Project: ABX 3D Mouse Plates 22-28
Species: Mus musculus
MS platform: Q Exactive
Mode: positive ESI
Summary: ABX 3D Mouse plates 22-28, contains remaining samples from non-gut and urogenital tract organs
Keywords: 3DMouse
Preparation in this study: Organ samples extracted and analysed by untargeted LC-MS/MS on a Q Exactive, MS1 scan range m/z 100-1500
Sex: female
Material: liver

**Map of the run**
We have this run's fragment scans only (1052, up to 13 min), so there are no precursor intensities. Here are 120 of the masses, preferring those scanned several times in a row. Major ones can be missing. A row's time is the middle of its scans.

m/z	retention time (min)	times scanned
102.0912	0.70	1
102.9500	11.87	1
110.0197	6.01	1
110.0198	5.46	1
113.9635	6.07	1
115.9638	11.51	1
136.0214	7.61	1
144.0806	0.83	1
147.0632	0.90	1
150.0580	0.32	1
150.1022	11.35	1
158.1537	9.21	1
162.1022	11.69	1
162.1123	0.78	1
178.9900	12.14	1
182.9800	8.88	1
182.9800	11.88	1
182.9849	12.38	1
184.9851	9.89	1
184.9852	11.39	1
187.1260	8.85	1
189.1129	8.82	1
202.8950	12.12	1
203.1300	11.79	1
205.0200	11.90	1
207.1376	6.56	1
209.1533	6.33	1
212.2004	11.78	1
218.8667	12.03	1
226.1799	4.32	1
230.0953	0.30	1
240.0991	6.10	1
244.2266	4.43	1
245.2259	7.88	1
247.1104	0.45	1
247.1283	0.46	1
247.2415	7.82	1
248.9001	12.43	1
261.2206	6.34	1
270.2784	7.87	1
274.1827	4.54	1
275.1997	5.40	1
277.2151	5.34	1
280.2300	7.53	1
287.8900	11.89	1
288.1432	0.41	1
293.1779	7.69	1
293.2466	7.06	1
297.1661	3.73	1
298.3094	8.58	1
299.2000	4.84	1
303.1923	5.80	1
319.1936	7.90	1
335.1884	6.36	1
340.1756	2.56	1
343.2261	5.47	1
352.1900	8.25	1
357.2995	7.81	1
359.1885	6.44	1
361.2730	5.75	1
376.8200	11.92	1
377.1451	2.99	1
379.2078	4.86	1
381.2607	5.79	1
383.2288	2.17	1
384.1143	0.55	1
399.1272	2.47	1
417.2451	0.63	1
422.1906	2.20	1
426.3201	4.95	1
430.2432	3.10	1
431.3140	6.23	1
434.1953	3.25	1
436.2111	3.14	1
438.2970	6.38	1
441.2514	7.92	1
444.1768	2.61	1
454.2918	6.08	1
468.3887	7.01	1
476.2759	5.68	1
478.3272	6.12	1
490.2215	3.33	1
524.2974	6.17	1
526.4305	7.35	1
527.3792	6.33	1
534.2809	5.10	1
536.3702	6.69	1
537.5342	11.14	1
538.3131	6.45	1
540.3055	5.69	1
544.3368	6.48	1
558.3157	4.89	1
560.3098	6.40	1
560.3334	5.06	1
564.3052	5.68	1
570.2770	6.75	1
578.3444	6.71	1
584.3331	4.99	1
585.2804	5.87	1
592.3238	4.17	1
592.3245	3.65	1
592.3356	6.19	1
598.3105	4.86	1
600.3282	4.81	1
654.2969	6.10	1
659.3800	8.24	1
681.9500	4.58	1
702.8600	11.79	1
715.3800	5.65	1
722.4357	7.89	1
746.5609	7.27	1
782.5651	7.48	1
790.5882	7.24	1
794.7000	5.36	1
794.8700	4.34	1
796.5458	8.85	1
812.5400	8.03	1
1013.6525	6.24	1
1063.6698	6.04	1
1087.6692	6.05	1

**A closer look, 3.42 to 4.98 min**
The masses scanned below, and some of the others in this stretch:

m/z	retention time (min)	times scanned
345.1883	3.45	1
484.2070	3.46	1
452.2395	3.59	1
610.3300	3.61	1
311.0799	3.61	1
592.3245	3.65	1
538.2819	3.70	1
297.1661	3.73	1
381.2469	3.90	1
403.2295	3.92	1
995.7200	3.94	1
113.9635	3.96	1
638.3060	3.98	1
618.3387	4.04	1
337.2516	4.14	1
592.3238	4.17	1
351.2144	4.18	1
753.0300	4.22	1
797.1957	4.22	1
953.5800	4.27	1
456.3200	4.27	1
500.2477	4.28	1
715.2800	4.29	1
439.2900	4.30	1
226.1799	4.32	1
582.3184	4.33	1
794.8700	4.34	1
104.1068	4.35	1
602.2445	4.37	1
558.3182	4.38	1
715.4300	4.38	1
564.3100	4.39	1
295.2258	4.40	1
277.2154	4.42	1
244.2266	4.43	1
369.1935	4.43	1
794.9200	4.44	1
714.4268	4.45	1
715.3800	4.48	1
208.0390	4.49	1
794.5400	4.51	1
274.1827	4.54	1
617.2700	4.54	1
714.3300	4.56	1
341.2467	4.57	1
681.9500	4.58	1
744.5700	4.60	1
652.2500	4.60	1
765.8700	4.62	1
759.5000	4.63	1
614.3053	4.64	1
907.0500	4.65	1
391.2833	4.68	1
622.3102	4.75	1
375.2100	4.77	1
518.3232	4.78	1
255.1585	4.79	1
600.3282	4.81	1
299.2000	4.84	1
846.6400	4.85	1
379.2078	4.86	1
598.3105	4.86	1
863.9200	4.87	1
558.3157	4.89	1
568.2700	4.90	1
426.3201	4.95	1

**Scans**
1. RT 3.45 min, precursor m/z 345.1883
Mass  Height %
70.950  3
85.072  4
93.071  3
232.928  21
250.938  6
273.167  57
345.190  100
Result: Ion C15H30NaO7+, likely [M+Na]+ of C15H30O7; structure open. A better scan would help confirm this. (p = 0.86).
Chance of each structure for C15H30O7 [M+Na]+: 39% CCCCOCCOCCOCCOCCOCCC(=O)O | 61% none of these
Fragment ions: m/z 345.190 C15H30NaO7+ (precursor) | m/z 273.167 C12H26NaO5+

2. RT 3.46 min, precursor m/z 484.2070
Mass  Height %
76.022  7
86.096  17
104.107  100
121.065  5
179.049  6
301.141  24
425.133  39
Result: Neutral losses: C3H9N to 425.133. Candidate ion formulas, none certain: C25H30N3O7+, score 0.59. If right, neutral C25H29N3O7, [M+H]+. Assuming C25H30N3O7+: fragments: 425.133 C22H21N2O7+, 179.049 C13H7O+, 121.065 C8H9O+, 104.107 C5H14NO+, 86.096 C5H12N+.

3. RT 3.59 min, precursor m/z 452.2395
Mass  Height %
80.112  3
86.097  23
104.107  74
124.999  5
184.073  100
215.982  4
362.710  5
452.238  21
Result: Ion C20H39NO8P+, likely [M+H]+ of C20H38NO8P; structure open. (p = 0.84). Class: Glycerophospholipids.
Fragment ions: m/z 452.238 C20H39NO8P+ (precursor) | m/z 184.073 C5H15NO4P+ | m/z 124.999 C2H6O4P+ | m/z 104.107 C5H14NO+ | m/z 86.097 C5H12N+

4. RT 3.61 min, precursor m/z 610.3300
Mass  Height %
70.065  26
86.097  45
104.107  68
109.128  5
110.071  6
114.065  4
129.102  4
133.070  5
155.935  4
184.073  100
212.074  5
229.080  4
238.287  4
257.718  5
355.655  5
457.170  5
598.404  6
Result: Small ions: 110.071 C5H8N3+, 104.107 C5H14NO+, 86.097 C5H12N+, 70.065 C4H8N+. Commonly read as 104.107 (choline), 70.065 (proline immonium), though other structures fit.

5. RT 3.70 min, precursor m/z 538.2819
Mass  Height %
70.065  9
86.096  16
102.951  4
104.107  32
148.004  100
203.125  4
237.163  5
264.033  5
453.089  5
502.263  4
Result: Ion C26H45NNaO7S+, likely [M+Na]+ of C26H45NO7S; structure open. (p = 0.97). Class: Steroids and steroid derivatives.
Chance of each structure for C26H45NO7S [M+Na]+: 6% taurohyocholic acid, CC(CCC(=O)NCCS(=O)(=O)O)C1CCC2C3C(O)C(O)C4CC(O)CCC4(C)C3CCC12C | 4% CC(CCC(=O)NCCS(=O)(=O)O)C1CCC2C3(O)CCC4CC(O)CCC4(C)C3CC(O)C12C | 4% Taurocholic acid, CC(CCC(=O)NCCS(=O)(=O)O)C1CCC2C3C(O)CC4CC(O)CCC4(C)C3CC(O)C12C | 86% none of these
Fragment ions: m/z 264.033 C12H10NO4S+ | m/z 237.163 C18H21+ | m/z 104.107 C5H14NO+ | m/z 86.096 C5H12N+ | m/z 70.065 C4H8N+

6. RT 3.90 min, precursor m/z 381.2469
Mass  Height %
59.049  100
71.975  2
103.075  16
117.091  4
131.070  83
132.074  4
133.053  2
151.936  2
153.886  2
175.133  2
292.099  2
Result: Ion C18H37O8+, likely [M+H]+ of C18H36O8; structure open. (p = 0.96). Class: Organooxygen compounds.
Chance of each structure for C18H36O8 [M+H]+: 18% CC(O)COC(C)COC(C)COC(C)COC(C)COC(C)C(=O)O (in silico) | 5% CC(O)COC(C)COC(C)COC(C)C(=O)OC(C)COC(C)CO | 3% CC(O)COC(C)COC(C)COC(C)COC(C)COCCC(=O)O | 74% none of these
Fragment ions: m/z 131.070 C6H11O3+ | m/z 117.091 C6H13O2+ | m/z 103.075 C5H11O2+ | m/z 59.049 C3H7O+

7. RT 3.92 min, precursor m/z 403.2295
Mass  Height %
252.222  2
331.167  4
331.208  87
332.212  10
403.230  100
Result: Appears at about the same time as scan 6, and the two masses fit one molecule, C18H36O8, as [M+H]+ there and [M+Na]+ here. That would make the ion C18H36NaO8+.
Chance of each structure for C18H36O8 [M+Na]+: 24% CCC(C)COCCOCCOCCOCCOCCOCCC(=O)O | 23% CC(O)COC(C)COC(C)COC(C)COC(C)COCCC(=O)O | 4% CCCCCOCCOCCOCCOCCOCCOCCC(=O)O | 49% none of these
Fragment ions: m/z 403.230 C18H36NaO8+ (precursor) | m/z 331.208 C15H32NaO6+

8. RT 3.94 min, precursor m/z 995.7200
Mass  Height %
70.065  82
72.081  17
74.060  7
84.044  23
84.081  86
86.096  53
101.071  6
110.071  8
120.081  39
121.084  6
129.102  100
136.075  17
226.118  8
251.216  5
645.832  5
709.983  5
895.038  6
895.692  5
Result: Small ions: 136.075 C8H10NO+, 129.102 C6H13N2O+, 120.081 C8H10N+, 110.071 C5H8N3+, 101.071 C4H9N2O+, 86.096 C5H12N+, 84.081 C5H10N+, 84.044 C4H6NO+, 74.060 C3H8NO+, 72.081 C4H10N+, 70.065 C4H8N+. Commonly read as 136.075 (tyrosine immonium), 120.081 (phenylalanine immonium), 86.096 (leucine or isoleucine immonium), though other structures fit.

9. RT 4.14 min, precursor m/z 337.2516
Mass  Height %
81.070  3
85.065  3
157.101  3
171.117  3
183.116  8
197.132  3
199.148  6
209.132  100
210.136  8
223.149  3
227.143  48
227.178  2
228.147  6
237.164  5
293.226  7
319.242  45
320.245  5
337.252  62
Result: Ion formula probably C24H33O+. (p = 0.84).
Fragment ions: m/z 337.252 C24H33O+ (precursor) | m/z 319.242 C24H31+ | m/z 293.226 C22H29+ | m/z 237.164 C18H21+ | m/z 227.143 C16H19O+ | m/z 209.132 C16H17+ | m/z 199.148 C15H19+ | m/z 183.116 C14H15+

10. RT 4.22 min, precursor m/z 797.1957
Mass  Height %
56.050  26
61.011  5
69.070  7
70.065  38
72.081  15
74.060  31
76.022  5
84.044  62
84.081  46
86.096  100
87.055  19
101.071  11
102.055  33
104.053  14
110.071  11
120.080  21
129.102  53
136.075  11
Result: Small ions: 136.075 C8H10NO+, 129.102 C6H13N2O+, 120.080 C8H10N+, 110.071 C5H8N3+, 102.055 C4H8NO2+, 101.071 C4H9N2O+, 87.055 C3H7N2O+, 86.096 C5H12N+, 84.081 C5H10N+, 84.044 C4H6NO+, 74.060 C3H8NO+, 72.081 C4H10N+, 70.065 C4H8N+, 69.070 C5H9+, 56.050 C3H6N+. Commonly read as 120.080 (phenylalanine immonium), 86.096 (leucine or isoleucine immonium), 84.081 (lysine or pipecolate immonium), though other structures fit.

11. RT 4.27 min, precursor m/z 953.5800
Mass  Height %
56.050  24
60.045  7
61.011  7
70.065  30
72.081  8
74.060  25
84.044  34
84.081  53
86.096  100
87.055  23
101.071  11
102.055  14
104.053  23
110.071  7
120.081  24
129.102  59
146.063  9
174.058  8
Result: Small ions: 129.102 C6H13N2O+, 120.081 C8H10N+, 110.071 C5H8N3+, 102.055 C4H8NO2+, 101.071 C4H9N2O+, 87.055 C3H7N2O+, 86.096 C5H12N+, 84.081 C5H10N+, 84.044 C4H6NO+, 74.060 C3H8NO+, 72.081 C4H10N+, 70.065 C4H8N+, 60.045 C2H6NO+, 56.050 C3H6N+. Commonly read as 120.081 (phenylalanine immonium), 86.096 (leucine or isoleucine immonium), 84.081 (lysine or pipecolate immonium), though other structures fit.

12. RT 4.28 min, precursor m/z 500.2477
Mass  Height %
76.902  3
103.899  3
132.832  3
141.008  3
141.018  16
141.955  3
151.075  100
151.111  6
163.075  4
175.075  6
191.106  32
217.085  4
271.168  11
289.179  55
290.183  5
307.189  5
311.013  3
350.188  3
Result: Ion C24H38NO10+, likely [M+NH4]+ of C24H34O10; structure open. (p = 0.96).
Fragment ions: m/z 307.189 C18H27O4+ | m/z 289.179 C18H25O3+ | m/z 271.168 C18H23O2+ | m/z 191.106 C12H15O2+ | m/z 175.075 C11H11O2+ | m/z 151.111 C10H15O+ | m/z 151.075 C9H11O2+ | m/z 141.018 C6H5O4+

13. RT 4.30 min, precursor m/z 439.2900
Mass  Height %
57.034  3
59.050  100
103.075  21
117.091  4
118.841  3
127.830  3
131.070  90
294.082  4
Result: Ion C21H43O9+, likely [M+H]+ of C21H42O9; structure open. (p = 0.98). Class: Organooxygen compounds.
Chance of each structure for C21H42O9 [M+H]+: 17% CC(O)COC(C)COC(C)COC(C)COC(C)COC(C)COC(C)C(=O)O (in silico) | 8% CC(O)COC(C)COC(C)COC(C)COC(C)COC(C)COCCC(=O)O | 75% none of these
Fragment ions: m/z 131.070 C6H11O3+ | m/z 103.075 C5H11O2+ | m/z 59.050 C3H7O+

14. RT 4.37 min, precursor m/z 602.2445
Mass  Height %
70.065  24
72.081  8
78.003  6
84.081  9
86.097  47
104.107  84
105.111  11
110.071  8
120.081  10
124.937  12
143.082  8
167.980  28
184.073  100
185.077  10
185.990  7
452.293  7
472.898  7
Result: Small ions: 143.082 C6H11N2O2+, 120.081 C8H10N+, 110.071 C5H8N3+, 104.107 C5H14NO+, 86.097 C5H12N+, 84.081 C5H10N+, 72.081 C4H10N+, 70.065 C4H8N+. Commonly read as 104.107 (choline), 70.065 (proline immonium), though other structures fit.

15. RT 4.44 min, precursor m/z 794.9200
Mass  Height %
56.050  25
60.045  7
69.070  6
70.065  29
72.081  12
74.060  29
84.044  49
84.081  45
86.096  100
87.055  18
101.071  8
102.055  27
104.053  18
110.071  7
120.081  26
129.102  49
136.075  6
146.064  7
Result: Small ions: 136.075 C8H10NO+, 129.102 C6H13N2O+, 120.081 C8H10N+, 110.071 C5H8N3+, 102.055 C4H8NO2+, 101.071 C4H9N2O+, 87.055 C3H7N2O+, 86.096 C5H12N+, 84.081 C5H10N+, 84.044 C4H6NO+, 74.060 C3H8NO+, 72.081 C4H10N+, 70.065 C4H8N+, 69.070 C5H9+, 60.045 C2H6NO+, 56.050 C3H6N+. Commonly read as 120.081 (phenylalanine immonium), 86.096 (leucine or isoleucine immonium), 84.081 (lysine or pipecolate immonium), though other structures fit.

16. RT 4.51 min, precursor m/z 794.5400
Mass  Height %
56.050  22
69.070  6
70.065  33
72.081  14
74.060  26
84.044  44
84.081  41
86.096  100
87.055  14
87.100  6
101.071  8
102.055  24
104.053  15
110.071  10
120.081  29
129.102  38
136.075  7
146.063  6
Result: Small ions: 136.075 C8H10NO+, 129.102 C6H13N2O+, 120.081 C8H10N+, 110.071 C5H8N3+, 102.055 C4H8NO2+, 101.071 C4H9N2O+, 87.055 C3H7N2O+, 86.096 C5H12N+, 84.081 C5H10N+, 84.044 C4H6NO+, 74.060 C3H8NO+, 72.081 C4H10N+, 70.065 C4H8N+, 69.070 C5H9+, 56.050 C3H6N+. Commonly read as 120.081 (phenylalanine immonium), 86.096 (leucine or isoleucine immonium), 84.081 (lysine or pipecolate immonium), though other structures fit.

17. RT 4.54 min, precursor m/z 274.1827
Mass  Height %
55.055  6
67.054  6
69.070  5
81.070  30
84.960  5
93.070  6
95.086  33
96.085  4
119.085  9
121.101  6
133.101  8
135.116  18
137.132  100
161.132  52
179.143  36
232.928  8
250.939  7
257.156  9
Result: Ion formula C14H28NO2S+; adduct and structure open. (p = 0.96).
Fragment ions: m/z 257.156 C14H25O2S+ | m/z 179.143 C12H19O+ | m/z 161.132 C12H17+ | m/z 137.132 C10H17+ | m/z 135.116 C10H15+ | m/z 133.101 C10H13+ | m/z 121.101 C9H13+ | m/z 119.085 C9H11+ | m/z 95.086 C7H11+ | m/z 93.070 C7H9+ | m/z 81.070 C6H9+ | m/z 69.070 C5H9+ | m/z 67.054 C5H7+ | m/z 55.055 C4H7+

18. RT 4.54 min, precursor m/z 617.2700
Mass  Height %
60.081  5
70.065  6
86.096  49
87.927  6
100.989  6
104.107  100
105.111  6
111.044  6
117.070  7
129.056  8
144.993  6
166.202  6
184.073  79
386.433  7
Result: Small ions: 117.070 C9H9+, 111.044 C6H7O2+, 104.107 C5H14NO+, 86.096 C5H12N+, 70.065 C4H8N+, 60.081 C3H10N+. Commonly read as 104.107 (choline), though other structures fit.

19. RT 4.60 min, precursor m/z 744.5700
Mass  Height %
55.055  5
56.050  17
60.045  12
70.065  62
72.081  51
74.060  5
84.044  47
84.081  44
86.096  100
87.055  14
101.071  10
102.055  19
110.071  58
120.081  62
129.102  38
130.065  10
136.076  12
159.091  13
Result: Small ions: 159.091 C10H11N2+, 136.076 C8H10NO+, 130.065 C9H8N+, 129.102 C6H13N2O+, 120.081 C8H10N+, 110.071 C5H8N3+, 102.055 C4H8NO2+, 101.071 C4H9N2O+, 87.055 C3H7N2O+, 86.096 C5H12N+, 84.081 C5H10N+, 84.044 C4H6NO+, 74.060 C3H8NO+, 72.081 C4H10N+, 70.065 C4H8N+, 60.045 C2H6NO+, 56.050 C3H6N+, 55.055 C4H7+. Commonly read as 120.081 (phenylalanine immonium), 110.071 (histidine immonium), 86.096 (leucine or isoleucine immonium), though other structures fit.

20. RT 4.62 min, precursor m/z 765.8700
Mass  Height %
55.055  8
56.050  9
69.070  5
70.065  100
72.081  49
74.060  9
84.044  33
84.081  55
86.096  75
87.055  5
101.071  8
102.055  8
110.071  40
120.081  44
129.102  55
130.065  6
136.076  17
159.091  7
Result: Small ions: 159.091 C10H11N2+, 136.076 C8H10NO+, 130.065 C9H8N+, 129.102 C6H13N2O+, 120.081 C8H10N+, 110.071 C5H8N3+, 102.055 C4H8NO2+, 101.071 C4H9N2O+, 87.055 C3H7N2O+, 86.096 C5H12N+, 84.081 C5H10N+, 84.044 C4H6NO+, 74.060 C3H8NO+, 72.081 C4H10N+, 70.065 C4H8N+, 69.070 C5H9+, 56.050 C3H6N+, 55.055 C4H7+. Commonly read as 136.076 (tyrosine immonium), 120.081 (phenylalanine immonium), 110.071 (histidine immonium), though other structures fit.

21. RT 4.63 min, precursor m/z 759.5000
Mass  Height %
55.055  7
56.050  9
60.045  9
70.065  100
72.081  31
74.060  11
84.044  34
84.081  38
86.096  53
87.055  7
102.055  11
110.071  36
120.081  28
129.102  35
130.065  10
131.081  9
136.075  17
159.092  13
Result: Small ions: 159.092 C10H11N2+, 136.075 C8H10NO+, 131.081 C5H11N2O2+, 130.065 C9H8N+, 129.102 C6H13N2O+, 120.081 C8H10N+, 110.071 C5H8N3+, 102.055 C4H8NO2+, 87.055 C3H7N2O+, 86.096 C5H12N+, 84.081 C5H10N+, 84.044 C4H6NO+, 74.060 C3H8NO+, 72.081 C4H10N+, 70.065 C4H8N+, 60.045 C2H6NO+, 56.050 C3H6N+, 55.055 C4H7+. Commonly read as 136.075 (tyrosine immonium), 120.081 (phenylalanine immonium), 110.071 (histidine immonium), though other structures fit. Candidate ion formulas, none certain: C40H67N6O8+, score 0.11; C39H71N2O12+, score 0.09.

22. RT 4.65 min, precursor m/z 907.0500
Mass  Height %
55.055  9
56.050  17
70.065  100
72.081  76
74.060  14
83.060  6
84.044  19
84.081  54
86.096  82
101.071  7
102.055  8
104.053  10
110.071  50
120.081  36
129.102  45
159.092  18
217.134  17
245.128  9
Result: Small ions: 159.092 C10H11N2+, 129.102 C6H13N2O+, 120.081 C8H10N+, 110.071 C5H8N3+, 102.055 C4H8NO2+, 101.071 C4H9N2O+, 86.096 C5H12N+, 84.081 C5H10N+, 84.044 C4H6NO+, 83.060 C4H7N2+, 74.060 C3H8NO+, 72.081 C4H10N+, 70.065 C4H8N+, 56.050 C3H6N+, 55.055 C4H7+. Commonly read as 159.092 (tryptophan immonium), 120.081 (phenylalanine immonium), 110.071 (histidine immonium), though other structures fit.

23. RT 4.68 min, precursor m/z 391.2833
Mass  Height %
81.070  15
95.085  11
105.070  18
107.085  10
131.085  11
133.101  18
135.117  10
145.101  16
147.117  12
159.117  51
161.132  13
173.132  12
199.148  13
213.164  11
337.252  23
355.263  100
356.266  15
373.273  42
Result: Ion C24H39O4+, likely [M+H]+ of C24H38O4; structure open. (p = 0.81). Class: Steroids and steroid derivatives.
Chance of each structure for C24H38O4 [M+H]+: 9% CC(CCC(=O)O)C1CCC2C3CC(=O)C4CC(O)CCC4(C)C3CCC12C | 5% 3beta,7beta-Dihydroxychol-5-en-24-oic Acid, CC(CCC(=O)O)C1CCC2C3C(O)C=C4CC(O)CCC4(C)C3CCC12C | 86% none of these
Fragment ions: m/z 373.273 C24H37O3+ | m/z 355.263 C24H35O2+ | m/z 337.252 C24H33O+ | m/z 213.164 C16H21+ | m/z 199.148 C15H19+ | m/z 173.132 C13H17+ | m/z 161.132 C12H17+ | m/z 159.117 C12H15+ | m/z 147.117 C11H15+ | m/z 145.101 C11H13+ | m/z 135.117 C10H15+ | m/z 133.101 C10H13+ | m/z 131.085 C10H11+ | m/z 107.085 C8H11+ | m/z 105.070 C8H9+ | m/z 95.085 C7H11+ | m/z 81.070 C6H9+

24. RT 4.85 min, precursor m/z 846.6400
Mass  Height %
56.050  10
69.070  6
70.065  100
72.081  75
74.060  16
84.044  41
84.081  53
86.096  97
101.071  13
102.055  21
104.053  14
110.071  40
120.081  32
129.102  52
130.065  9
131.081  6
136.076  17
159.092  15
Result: Small ions: 159.092 C10H11N2+, 136.076 C8H10NO+, 131.081 C5H11N2O2+, 130.065 C9H8N+, 129.102 C6H13N2O+, 120.081 C8H10N+, 110.071 C5H8N3+, 102.055 C4H8NO2+, 101.071 C4H9N2O+, 86.096 C5H12N+, 84.081 C5H10N+, 84.044 C4H6NO+, 74.060 C3H8NO+, 72.081 C4H10N+, 70.065 C4H8N+, 69.070 C5H9+, 56.050 C3H6N+. Commonly read as 136.076 (tyrosine immonium), 120.081 (phenylalanine immonium), 110.071 (histidine immonium), though other structures fit.

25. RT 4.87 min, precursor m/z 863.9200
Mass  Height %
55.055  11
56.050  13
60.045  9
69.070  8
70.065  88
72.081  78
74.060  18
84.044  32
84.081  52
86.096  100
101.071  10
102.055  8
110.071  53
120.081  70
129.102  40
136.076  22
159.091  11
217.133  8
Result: Small ions: 159.091 C10H11N2+, 136.076 C8H10NO+, 129.102 C6H13N2O+, 120.081 C8H10N+, 110.071 C5H8N3+, 102.055 C4H8NO2+, 101.071 C4H9N2O+, 86.096 C5H12N+, 84.081 C5H10N+, 84.044 C4H6NO+, 74.060 C3H8NO+, 72.081 C4H10N+, 70.065 C4H8N+, 69.070 C5H9+, 60.045 C2H6NO+, 56.050 C3H6N+, 55.055 C4H7+. Commonly read as 136.076 (tyrosine immonium), 120.081 (phenylalanine immonium), 110.071 (histidine immonium), though other structures fit.

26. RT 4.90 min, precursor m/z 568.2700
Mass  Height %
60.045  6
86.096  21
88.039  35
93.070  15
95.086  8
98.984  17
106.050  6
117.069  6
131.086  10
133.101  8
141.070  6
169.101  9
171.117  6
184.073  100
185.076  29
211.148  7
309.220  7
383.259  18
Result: Small ions: 171.117 C13H15+, 169.101 C13H13+, 141.070 C11H9+, 133.101 C10H13+, 131.086 C10H11+, 117.069 C9H9+, 106.050 C3H8NO3+, 95.086 C7H11+, 93.070 C7H9+, 88.039 C3H6NO2+, 86.096 C5H12N+, 60.045 C2H6NO+.

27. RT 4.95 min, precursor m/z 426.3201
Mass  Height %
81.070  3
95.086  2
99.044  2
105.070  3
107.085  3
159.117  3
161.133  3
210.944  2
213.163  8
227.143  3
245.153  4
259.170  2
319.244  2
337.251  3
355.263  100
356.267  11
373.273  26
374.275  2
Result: Formula C24H40O5, ion [M+NH4]+. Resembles cholic acid (CC(CCC(=O)O)C1CCC2C3C(O)CC4CC(O)CCC4(C)C3CC(O)C12C) but not peak for peak; possibly an isomer. (Lipids and lipid-like molecules > Steroids and steroid derivatives).
Fragment ions: m/z 373.273 C24H37O3+ | m/z 355.263 C24H35O2+ | m/z 337.251 C24H33O+ | m/z 213.163 C16H21+ | m/z 161.133 C12H17+ | m/z 159.117 C12H15+ | m/z 99.044 C5H7O2+ | m/z 81.070 C6H9+

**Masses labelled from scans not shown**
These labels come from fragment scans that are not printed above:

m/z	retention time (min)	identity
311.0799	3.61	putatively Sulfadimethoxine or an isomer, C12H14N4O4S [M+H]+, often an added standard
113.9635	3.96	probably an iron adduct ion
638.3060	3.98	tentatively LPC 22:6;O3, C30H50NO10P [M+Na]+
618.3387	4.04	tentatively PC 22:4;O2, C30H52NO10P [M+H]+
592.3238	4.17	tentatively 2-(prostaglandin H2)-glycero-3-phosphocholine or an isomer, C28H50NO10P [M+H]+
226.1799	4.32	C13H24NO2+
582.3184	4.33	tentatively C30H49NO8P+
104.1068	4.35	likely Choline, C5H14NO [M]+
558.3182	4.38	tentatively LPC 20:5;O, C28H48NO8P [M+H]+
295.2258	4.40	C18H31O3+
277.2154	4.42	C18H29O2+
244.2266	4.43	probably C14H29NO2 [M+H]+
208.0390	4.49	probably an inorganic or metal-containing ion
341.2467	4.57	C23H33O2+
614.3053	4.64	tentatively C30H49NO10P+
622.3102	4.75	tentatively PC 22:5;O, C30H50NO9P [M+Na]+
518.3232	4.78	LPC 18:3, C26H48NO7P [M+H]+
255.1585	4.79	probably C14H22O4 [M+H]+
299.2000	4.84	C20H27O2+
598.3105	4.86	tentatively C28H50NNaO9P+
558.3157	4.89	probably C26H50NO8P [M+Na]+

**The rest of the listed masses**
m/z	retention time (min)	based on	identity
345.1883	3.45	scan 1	probably C15H30O7 [M+Na]+
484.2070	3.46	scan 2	unassigned
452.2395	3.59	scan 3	probably C20H38NO8P [M+H]+
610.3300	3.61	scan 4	unassigned
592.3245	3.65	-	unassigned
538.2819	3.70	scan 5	probably C26H45NO7S [M+Na]+
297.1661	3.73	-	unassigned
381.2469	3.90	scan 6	probably C18H36O8 [M+H]+
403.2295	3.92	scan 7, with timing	probably [M+Na]+ of the molecule that gives 381.2469 (C18H36O8)
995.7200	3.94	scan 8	unassigned
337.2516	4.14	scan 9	tentatively C24H33O+
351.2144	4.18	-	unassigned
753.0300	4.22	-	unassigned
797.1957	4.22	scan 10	unassigned
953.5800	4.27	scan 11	unassigned
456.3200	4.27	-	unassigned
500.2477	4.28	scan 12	probably C24H34O10 [M+NH4]+
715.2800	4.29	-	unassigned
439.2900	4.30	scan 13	probably C21H42O9 [M+H]+
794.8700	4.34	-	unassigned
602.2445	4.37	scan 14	unassigned
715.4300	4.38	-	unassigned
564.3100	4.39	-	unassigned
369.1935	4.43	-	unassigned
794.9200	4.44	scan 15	unassigned
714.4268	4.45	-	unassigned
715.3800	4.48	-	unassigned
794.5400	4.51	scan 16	unassigned
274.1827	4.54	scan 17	C14H28NO2S+
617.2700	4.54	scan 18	unassigned
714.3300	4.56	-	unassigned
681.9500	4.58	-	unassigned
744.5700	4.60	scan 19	unassigned
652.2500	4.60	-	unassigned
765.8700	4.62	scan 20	unassigned
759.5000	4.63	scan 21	unassigned
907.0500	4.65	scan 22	unassigned
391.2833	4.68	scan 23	probably C24H38O4 [M+H]+
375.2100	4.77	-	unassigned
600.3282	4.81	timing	probably [M+H]+ of the molecule that gives 622.3102 (tentatively PC 22:5;O)
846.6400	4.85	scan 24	unassigned
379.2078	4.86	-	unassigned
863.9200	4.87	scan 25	unassigned
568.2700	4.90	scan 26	unassigned
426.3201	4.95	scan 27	tentatively cholic acid or an isomer, C24H40O5 [M+NH4]+

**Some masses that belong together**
- At 3.90 min, 2 masses probably come from one molecule, C18H36O8: 381.2469 [M+H]+ and 403.2295 [M+Na]+.
- At 4.75 min, 2 masses probably come from one molecule, tentatively PC 22:5;O (C30H50NO9P): 622.3102 [M+Na]+ and 600.3282 [M+H]+.